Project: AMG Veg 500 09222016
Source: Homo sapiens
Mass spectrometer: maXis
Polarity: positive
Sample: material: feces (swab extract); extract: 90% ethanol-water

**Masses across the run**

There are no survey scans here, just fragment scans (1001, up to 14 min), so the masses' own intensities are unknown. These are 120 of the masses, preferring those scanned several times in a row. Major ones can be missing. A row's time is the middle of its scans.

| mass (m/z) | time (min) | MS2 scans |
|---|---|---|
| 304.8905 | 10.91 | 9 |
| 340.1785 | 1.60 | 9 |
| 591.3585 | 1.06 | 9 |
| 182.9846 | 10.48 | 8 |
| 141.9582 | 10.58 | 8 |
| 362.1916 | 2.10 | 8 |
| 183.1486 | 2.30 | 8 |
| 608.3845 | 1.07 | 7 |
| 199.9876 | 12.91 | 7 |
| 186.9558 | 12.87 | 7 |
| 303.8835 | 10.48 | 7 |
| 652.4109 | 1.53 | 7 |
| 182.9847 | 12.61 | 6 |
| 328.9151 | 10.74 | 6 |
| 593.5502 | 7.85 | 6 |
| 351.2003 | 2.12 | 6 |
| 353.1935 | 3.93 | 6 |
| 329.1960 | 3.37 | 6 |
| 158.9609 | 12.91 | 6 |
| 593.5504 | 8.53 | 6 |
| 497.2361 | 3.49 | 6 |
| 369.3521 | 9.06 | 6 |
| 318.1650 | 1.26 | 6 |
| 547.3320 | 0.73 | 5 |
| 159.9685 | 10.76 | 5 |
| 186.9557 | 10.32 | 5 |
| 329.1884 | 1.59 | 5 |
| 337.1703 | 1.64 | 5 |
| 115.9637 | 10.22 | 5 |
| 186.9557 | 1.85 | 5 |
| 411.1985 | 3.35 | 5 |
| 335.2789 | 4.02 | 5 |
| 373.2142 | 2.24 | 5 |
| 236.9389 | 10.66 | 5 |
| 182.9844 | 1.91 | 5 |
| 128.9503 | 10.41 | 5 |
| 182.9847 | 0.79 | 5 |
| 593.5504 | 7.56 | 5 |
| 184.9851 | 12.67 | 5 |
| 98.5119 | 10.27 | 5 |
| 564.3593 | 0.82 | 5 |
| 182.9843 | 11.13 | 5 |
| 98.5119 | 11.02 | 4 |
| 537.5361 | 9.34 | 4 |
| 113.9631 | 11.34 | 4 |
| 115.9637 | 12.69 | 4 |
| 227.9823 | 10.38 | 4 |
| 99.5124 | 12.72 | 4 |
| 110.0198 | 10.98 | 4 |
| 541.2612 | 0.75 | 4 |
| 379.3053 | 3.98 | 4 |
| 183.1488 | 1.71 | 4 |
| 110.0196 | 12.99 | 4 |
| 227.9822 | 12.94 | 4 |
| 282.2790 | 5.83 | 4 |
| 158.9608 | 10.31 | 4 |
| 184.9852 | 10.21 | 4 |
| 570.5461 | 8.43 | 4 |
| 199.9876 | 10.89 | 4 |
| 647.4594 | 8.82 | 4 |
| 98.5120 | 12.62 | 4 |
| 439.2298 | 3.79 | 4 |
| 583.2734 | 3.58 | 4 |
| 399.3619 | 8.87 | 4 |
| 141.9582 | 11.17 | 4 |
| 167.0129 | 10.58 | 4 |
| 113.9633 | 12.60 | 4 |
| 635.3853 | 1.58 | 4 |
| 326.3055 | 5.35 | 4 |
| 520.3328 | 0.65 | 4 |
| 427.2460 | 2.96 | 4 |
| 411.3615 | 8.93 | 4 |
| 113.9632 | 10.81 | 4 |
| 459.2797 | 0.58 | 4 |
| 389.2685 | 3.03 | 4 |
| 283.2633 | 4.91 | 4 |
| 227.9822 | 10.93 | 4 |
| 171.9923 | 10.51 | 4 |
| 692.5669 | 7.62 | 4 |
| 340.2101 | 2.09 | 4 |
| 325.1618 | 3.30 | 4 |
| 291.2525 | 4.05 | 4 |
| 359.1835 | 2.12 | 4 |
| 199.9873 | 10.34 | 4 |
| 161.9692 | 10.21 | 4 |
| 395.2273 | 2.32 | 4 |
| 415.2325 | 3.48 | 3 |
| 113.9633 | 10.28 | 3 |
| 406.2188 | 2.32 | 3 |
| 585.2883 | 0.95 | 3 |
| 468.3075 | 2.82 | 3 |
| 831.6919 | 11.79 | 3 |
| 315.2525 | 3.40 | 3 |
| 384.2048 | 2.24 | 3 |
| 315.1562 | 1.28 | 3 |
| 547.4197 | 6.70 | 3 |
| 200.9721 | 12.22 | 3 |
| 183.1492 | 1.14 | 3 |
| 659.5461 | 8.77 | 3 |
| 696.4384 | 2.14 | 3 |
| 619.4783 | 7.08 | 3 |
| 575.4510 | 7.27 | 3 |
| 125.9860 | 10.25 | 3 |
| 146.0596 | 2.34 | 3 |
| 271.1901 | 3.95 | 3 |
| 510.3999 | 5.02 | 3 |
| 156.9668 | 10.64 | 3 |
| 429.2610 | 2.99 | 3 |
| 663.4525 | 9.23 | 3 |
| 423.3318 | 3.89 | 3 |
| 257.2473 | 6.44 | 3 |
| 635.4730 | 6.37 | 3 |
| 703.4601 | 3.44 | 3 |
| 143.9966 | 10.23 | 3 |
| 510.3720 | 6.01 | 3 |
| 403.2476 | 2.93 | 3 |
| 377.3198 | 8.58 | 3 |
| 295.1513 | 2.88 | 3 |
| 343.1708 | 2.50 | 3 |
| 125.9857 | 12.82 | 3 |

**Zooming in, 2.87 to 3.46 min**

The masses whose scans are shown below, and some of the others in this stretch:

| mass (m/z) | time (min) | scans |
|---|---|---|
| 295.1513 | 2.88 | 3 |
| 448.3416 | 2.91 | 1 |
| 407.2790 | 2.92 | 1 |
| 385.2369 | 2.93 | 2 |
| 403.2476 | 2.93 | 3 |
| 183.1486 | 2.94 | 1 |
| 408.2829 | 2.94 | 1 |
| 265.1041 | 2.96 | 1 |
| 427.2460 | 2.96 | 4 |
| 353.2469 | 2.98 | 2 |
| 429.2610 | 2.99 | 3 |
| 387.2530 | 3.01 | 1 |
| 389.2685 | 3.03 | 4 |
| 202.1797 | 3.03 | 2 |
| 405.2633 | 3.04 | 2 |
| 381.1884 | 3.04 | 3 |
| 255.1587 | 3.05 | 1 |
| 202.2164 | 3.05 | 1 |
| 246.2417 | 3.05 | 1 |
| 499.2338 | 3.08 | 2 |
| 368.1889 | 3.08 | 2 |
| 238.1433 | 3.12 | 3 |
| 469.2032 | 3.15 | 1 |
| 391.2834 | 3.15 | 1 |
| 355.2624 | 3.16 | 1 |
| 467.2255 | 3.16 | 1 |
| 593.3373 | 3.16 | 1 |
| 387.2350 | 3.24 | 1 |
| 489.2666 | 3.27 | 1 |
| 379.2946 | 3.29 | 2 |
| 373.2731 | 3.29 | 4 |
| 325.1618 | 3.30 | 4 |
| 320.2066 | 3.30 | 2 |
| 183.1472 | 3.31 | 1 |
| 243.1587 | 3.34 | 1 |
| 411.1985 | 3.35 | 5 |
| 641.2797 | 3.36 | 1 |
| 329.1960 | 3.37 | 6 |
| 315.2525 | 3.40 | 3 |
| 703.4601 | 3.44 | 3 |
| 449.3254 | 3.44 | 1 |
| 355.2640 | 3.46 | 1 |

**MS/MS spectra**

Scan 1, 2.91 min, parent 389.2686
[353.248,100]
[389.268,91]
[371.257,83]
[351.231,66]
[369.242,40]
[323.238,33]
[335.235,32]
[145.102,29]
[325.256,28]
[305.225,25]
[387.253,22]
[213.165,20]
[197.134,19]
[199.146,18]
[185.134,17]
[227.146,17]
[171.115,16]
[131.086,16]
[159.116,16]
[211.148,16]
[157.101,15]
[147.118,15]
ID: Ion formula C24H37O4+; adduct and structure open.

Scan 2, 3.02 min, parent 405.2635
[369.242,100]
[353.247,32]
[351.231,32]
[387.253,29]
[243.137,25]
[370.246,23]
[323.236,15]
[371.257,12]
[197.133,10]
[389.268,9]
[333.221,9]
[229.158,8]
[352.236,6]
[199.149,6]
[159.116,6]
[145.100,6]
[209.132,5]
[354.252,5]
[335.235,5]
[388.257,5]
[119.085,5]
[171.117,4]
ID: Likely formula C24H36O5 ([M+H]+, ion C24H37O5+). Confidence 0.95. Likely class: Steroids and steroid derivatives.
Annotated peaks: 119.085 C9H11+; 145.100 C11H13+; 159.116 C12H15+; 171.117 C13H15+; 197.133 C15H17+; 209.132 C16H17+; 229.158 C16H21O+; 243.137 C16H19O2+; 323.236 C23H31O+; 333.221 C24H29O+; 351.231 C24H31O2+ (loss of 3 H2O); 369.242 C24H33O3+ (loss of 2 H2O); 387.253 C24H35O4+ (loss of H2O)
Chance of each structure for C24H36O5 [M+H]+: 7beta-hydroxy-3,12-dioxo-5beta-cholan-24-oate, CC(CCC(=O)O)C1CCC2C3C(O)CC4CC(=O)CCC4(C)C3CC(=O)C12C, p=19%; 3alpha-Hydroxy-1,7-dioxo-5beta-cholan-24-oic Acid, CC(CCC(=O)O)C1CCC2C3C(=O)CC4CC(O)CC(=O)C4(C)C3CCC12C, p=5%; 6,7-diketolithocholic acid, CC(CCC(=O)O)C1CCC2C3C(=O)C(=O)C4CC(O)CCC4(C)C3CCC12C, p=5%; 2beta,3beta-Dihydroxy-6-oxo-5alpha-chol-7-en-24-oic acid, CC(CCC(=O)O)C1CCC2C3=CC(=O)C4CC(O)C(O)CC4(C)C3CCC21C, p=3%; something else, p=68%

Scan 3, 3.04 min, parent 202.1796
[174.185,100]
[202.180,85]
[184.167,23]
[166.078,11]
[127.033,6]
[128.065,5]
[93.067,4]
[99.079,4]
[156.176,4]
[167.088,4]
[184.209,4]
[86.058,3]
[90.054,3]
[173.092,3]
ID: Likely formula C11H23NO2 ([M+H]+, ion C11H24NO2+). This scan alone may not settle the call. Confidence 0.86.
Annotated peaks: 99.079 C6H11O+; 174.185 C10H24NO+ (loss of CO); 202.180 C11H24NO2+ precursor

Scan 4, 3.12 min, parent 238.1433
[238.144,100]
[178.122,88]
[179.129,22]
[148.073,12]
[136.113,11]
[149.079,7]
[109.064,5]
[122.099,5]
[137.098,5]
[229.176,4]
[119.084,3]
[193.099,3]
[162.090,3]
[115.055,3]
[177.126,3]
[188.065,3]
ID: Likely formula C13H19NO3 ([M+H]+, ion C13H20NO3+). This scan alone may not settle the call. Confidence 0.83.
Annotated peaks: 109.064 C7H9O+; 136.113 C9H14N+; 178.122 C11H16NO+ (loss of C2H4O2); 238.144 C13H20NO3+ precursor

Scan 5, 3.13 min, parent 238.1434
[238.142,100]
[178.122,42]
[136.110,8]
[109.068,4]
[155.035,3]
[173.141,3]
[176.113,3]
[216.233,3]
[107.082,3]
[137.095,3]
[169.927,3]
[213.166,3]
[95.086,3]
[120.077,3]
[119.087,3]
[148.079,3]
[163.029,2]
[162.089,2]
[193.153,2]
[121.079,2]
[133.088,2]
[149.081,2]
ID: Ion formula probably C13H20NO3+. Confidence 0.80.
Annotated peaks: 137.095 C9H13O+; 178.122 C11H16NO+ (loss of C2H4O2); 238.142 C13H20NO3+ precursor

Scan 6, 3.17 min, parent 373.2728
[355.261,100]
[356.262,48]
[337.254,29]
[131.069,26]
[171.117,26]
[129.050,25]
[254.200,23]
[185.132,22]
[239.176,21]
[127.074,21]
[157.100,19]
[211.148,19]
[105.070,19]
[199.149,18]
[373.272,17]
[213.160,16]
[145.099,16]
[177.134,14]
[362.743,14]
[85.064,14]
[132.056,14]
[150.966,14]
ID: Ion formula C24H37O3+; adduct and structure open. Much of the strong signal is not assigned to this ion.

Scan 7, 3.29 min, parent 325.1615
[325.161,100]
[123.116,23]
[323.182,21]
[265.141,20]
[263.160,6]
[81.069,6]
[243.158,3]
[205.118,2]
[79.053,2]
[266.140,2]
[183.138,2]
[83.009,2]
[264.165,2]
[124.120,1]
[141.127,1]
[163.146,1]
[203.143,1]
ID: Likely formula C15H26O6 ([M+Na]+, ion C15H26NaO6+). Confidence 0.99.
Annotated peaks: 79.053 C6H7+; 81.069 C6H9+; 83.009 C2H4NaO2+; 123.116 C9H15+; 183.138 C11H19O2+; 205.118 C11H18NaO2+; 243.158 C13H23O4+ (loss of C2H3NaO2); 263.160 C14H24NaO3+ (loss of CH2O3); 265.141 C13H22NaO4+ (loss of C2H4O2); 325.161 C15H26NaO6+ precursor
Chance of each structure for C15H26O6 [M+Na]+: 2,2-bis(acetyloxymethyl)heptyl acetate, CCCCCC(COC(C)=O)(COC(C)=O)COC(C)=O, p=8%; (3,6-diacetyloxy-2,4-dimethylheptyl) acetate, CC(=O)OCC(C)C(OC(C)=O)C(C)CC(C)OC(C)=O, p=8%; something else, p=84%

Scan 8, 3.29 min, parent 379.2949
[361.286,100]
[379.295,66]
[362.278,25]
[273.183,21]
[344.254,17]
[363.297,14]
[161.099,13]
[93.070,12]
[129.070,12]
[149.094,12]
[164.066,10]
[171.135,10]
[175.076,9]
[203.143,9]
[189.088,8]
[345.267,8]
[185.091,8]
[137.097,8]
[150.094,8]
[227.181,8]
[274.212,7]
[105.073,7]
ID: Ion formula probably C22H39N2O3+.

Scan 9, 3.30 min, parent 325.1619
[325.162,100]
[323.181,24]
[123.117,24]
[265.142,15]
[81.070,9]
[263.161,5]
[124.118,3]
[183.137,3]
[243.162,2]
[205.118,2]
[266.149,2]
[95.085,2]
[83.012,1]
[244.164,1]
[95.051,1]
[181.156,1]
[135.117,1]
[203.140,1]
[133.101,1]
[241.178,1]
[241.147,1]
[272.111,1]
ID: Likely formula C15H26O6 ([M+Na]+, ion C15H26NaO6+). Confidence 0.97.
Annotated peaks: 81.070 C6H9+; 83.012 C4H3O2+; 95.085 C7H11+; 123.117 C9H15+; 135.117 C10H15+; 181.156 C10H22NaO+; 183.137 C11H19O2+; 203.140 C12H20NaO+; 263.161 C14H24NaO3+ (loss of CH2O3); 265.142 C15H21O4+; 325.162 C15H26NaO6+ precursor
Chance of each structure for C15H26O6 [M+Na]+: 2,2-bis(acetyloxymethyl)heptyl acetate, CCCCCC(COC(C)=O)(COC(C)=O)COC(C)=O, p=8%; (3,6-diacetyloxy-2,4-dimethylheptyl) acetate, CC(=O)OCC(C)C(OC(C)=O)C(C)CC(C)OC(C)=O, p=8%; something else, p=84%

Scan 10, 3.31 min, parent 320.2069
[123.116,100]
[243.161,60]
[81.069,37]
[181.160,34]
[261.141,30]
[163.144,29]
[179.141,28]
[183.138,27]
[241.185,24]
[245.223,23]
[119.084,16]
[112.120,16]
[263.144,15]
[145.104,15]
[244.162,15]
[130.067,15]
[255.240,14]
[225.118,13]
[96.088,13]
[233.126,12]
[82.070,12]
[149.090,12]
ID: Comes out with scan 7, and the two masses fit one molecule, C15H26O6, as [M+Na]+ there and [M+NH4]+ here. So this ion is probably C15H30NO6+.

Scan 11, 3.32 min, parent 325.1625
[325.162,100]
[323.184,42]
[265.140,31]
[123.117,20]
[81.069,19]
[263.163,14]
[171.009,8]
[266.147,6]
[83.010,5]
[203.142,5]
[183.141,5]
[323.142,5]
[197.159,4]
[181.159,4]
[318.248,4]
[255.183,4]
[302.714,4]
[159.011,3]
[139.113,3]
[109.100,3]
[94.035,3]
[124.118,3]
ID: Ion formula probably C15H26NaO6+. This scan alone may not settle the call.

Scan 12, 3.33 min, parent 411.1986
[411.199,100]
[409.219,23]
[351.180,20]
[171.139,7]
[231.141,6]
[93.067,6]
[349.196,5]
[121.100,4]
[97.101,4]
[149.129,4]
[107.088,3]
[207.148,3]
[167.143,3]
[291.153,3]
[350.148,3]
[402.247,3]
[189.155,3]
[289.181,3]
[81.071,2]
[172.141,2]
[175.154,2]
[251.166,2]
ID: Ion formula probably C19H32NaO8+.

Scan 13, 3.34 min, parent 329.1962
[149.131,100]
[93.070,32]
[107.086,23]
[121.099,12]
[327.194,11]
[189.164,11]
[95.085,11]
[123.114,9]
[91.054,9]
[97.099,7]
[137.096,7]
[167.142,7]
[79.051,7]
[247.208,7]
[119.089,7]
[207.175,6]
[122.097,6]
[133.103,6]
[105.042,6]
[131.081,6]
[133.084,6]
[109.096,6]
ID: Ion formula C17H29O6+; adduct and structure open. This scan alone may not settle the call. Much of the strong signal is not assigned to this ion.

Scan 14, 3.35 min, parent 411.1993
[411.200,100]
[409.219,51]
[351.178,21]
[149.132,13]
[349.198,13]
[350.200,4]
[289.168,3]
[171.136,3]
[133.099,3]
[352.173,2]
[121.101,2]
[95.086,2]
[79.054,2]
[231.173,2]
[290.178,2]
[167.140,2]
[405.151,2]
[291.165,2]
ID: Likely formula C19H32O8 ([M+Na]+, ion C19H32NaO8+).

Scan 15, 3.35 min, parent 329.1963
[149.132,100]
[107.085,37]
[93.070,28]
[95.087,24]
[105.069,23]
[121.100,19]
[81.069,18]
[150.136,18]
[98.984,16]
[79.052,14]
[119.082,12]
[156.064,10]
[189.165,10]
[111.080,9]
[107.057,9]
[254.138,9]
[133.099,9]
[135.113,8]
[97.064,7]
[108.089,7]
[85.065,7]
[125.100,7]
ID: Likely formula C17H28O6 ([M+H]+, ion C17H29O6+). Confidence 0.84. Likely class: Carboxylic acids and derivatives. This scan alone may not settle the call.
Annotated peaks: 85.065 C5H9O+; 93.070 C7H9+; 97.064 C6H9O+; 105.069 C8H9+; 107.085 C8H11+; 111.080 C7H11O+; 121.100 C9H13+; 149.132 C11H17+

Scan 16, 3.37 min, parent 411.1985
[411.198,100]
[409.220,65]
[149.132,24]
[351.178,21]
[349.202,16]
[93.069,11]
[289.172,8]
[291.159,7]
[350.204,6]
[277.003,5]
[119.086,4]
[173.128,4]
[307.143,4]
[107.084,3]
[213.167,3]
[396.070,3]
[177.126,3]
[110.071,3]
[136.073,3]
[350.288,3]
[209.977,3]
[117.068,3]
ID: Likely formula C19H32O8 ([M+Na]+, ion C19H32NaO8+).

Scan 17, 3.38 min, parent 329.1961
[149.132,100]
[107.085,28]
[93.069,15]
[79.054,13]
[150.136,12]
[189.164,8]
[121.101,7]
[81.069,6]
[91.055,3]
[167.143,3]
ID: Likely formula C17H28O6 ([M+H]+, ion C17H29O6+). Confidence 0.89. Likely class: Carboxylic acids and derivatives.
Annotated peaks: 79.054 C6H7+; 81.069 C6H9+; 93.069 C7H9+; 107.085 C8H11+; 121.101 C9H13+; 149.132 C11H17+; 189.164 C14H21+

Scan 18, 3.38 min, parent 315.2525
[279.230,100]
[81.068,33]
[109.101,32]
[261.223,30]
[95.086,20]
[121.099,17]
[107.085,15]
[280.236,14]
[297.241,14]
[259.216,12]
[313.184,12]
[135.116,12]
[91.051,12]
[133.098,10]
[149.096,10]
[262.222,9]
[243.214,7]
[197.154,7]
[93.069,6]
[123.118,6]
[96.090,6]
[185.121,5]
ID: Ion formula probably C18H35O4+. The call may need more than this one scan. Confidence 0.66.
Annotated peaks: 93.069 C7H9+; 107.085 C8H11+; 109.101 C8H13+; 135.116 C10H15+; 149.096 C10H13O+; 197.154 C12H21O2+; 279.230 C18H31O2+ (loss of 2 H2O); 297.241 C18H33O3+ (loss of H2O)

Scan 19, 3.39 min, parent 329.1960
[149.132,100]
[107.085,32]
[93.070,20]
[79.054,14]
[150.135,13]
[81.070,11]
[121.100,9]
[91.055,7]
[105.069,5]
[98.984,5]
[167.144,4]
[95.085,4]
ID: Likely formula C17H28O6 ([M+H]+, ion C17H29O6+). Confidence 0.88. Likely class: Carboxylic acids and derivatives.
Annotated peaks: 79.054 C6H7+; 81.070 C6H9+; 91.055 C7H7+; 93.070 C7H9+; 95.085 C7H11+; 105.069 C8H9+; 107.085 C8H11+; 121.100 C9H13+; 149.132 C11H17+

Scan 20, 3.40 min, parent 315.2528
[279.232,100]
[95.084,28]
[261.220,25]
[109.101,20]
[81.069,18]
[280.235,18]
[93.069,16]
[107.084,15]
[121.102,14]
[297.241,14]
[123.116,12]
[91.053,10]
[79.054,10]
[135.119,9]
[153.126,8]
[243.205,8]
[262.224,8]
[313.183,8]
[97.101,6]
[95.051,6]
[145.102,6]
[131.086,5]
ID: Ion formula probably C18H35O4+. The call may need more than this one scan. Confidence 0.60.
Annotated peaks: 79.054 C6H7+; 93.069 C7H9+; 95.084 C7H11+; 97.101 C7H13+; 109.101 C8H13+; 123.116 C9H15+; 131.086 C10H11+; 261.220 C18H29O+ (loss of 3 H2O); 279.232 C18H31O2+ (loss of 2 H2O); 297.241 C18H33O3+ (loss of H2O)

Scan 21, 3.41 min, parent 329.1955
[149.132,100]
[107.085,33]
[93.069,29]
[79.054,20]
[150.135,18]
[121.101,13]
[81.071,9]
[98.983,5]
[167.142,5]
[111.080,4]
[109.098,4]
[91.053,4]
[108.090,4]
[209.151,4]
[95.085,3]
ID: Likely formula C17H28O6 ([M+H]+, ion C17H29O6+). Confidence 0.88. Likely class: Carboxylic acids and derivatives.
Annotated peaks: 79.054 C6H7+; 91.053 C7H7+; 93.069 C7H9+; 107.085 C8H11+; 111.080 C7H11O+; 121.101 C9H13+; 149.132 C11H17+; 167.142 C11H19O+

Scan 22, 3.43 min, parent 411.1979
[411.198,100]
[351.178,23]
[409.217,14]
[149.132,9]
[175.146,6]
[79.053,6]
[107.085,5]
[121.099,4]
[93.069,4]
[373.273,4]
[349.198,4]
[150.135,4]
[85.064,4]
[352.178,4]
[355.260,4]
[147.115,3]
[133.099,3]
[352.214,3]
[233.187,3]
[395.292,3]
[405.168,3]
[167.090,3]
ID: Ion formula probably C19H32NaO8+. Confidence 0.80.
Annotated peaks: 79.053 C6H7+; 85.064 C5H9O+; 93.069 C7H9+; 107.085 C8H11+; 149.132 C11H17+; 167.090 C6H15O5+; 233.187 C14H26NaO+; 349.198 C18H30NaO5+ (loss of CH2O3); 351.178 C19H27O6+; 411.198 C19H32NaO8+ precursor

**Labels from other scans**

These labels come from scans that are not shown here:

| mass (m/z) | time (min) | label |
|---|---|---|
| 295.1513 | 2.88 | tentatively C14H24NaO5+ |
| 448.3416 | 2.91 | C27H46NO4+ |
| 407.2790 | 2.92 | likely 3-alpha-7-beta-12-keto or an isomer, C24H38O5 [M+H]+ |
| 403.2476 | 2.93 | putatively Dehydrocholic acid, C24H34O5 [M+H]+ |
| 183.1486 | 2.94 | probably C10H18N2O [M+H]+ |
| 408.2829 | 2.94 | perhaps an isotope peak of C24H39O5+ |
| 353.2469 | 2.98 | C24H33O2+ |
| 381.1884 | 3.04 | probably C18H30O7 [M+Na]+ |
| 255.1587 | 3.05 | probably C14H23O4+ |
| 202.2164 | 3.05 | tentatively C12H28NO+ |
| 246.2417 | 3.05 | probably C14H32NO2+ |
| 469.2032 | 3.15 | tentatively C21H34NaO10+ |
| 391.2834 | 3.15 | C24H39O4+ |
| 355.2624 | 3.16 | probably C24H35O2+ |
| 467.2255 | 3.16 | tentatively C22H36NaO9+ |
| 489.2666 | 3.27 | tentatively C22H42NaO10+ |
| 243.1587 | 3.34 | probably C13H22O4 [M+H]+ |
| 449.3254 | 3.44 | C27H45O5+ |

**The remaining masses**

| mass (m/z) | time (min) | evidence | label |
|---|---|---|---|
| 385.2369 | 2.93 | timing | probably [M+H-H2O]+ of the molecule that gives 403.2476 (putatively Dehydrocholic acid) |
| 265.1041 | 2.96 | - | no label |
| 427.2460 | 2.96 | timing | probably [M+Na]+ of the molecule that gives 405.2633 (C24H36O5) |
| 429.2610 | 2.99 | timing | probably [M+Na]+ of the molecule that gives 407.2790 (likely 3-alpha-7-beta-12-keto or an isomer) |
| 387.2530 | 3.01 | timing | probably [M+H-H2O]+ of the molecule that gives 405.2633 (C24H36O5) |
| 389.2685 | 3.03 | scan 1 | probably C24H37O4+ |
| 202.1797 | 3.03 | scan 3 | probably C11H23NO2 [M+H]+ |
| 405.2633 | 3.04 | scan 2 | probably C24H36O5 [M+H]+ |
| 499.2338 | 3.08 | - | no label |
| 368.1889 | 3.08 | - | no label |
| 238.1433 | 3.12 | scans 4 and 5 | probably C13H19NO3 [M+H]+ |
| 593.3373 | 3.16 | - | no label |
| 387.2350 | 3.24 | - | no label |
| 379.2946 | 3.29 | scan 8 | tentatively C22H39N2O3+ |
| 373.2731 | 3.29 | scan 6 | probably C24H37O3+ (the spectrum may be mixed) |
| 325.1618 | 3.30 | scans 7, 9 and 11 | probably C15H26O6 [M+Na]+ |
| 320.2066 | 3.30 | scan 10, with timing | probably [M+NH4]+ of the molecule that gives 325.1618 (C15H26O6) |
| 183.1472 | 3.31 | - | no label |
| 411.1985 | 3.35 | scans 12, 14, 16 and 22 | probably C19H32O8 [M+Na]+ |
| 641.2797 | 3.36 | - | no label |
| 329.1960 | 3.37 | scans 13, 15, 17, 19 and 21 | probably C17H28O6 [M+H]+ |
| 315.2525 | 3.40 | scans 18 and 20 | tentatively C18H35O4+ |
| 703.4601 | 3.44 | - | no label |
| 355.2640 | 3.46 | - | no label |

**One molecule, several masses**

- At 2.92 min, 2 masses probably come from one molecule, likely 3-alpha-7-beta-12-keto or an isomer (C24H38O5): 407.2790 [M+H]+ and 429.2610 [M+Na]+.
- At 2.93 min, 2 masses probably come from one molecule, putatively Dehydrocholic acid (C24H34O5): 403.2476 [M+H]+ and 385.2369 [M+H-H2O]+.
- At 3.04 min, 3 masses probably come from one molecule, C24H36O5: 405.2633 [M+H]+, 427.2460 [M+Na]+ and 387.2530 [M+H-H2O]+.
- At 3.30 min, 2 masses probably come from one molecule, C15H26O6: 325.1618 [M+Na]+ and 320.2066 [M+NH4]+.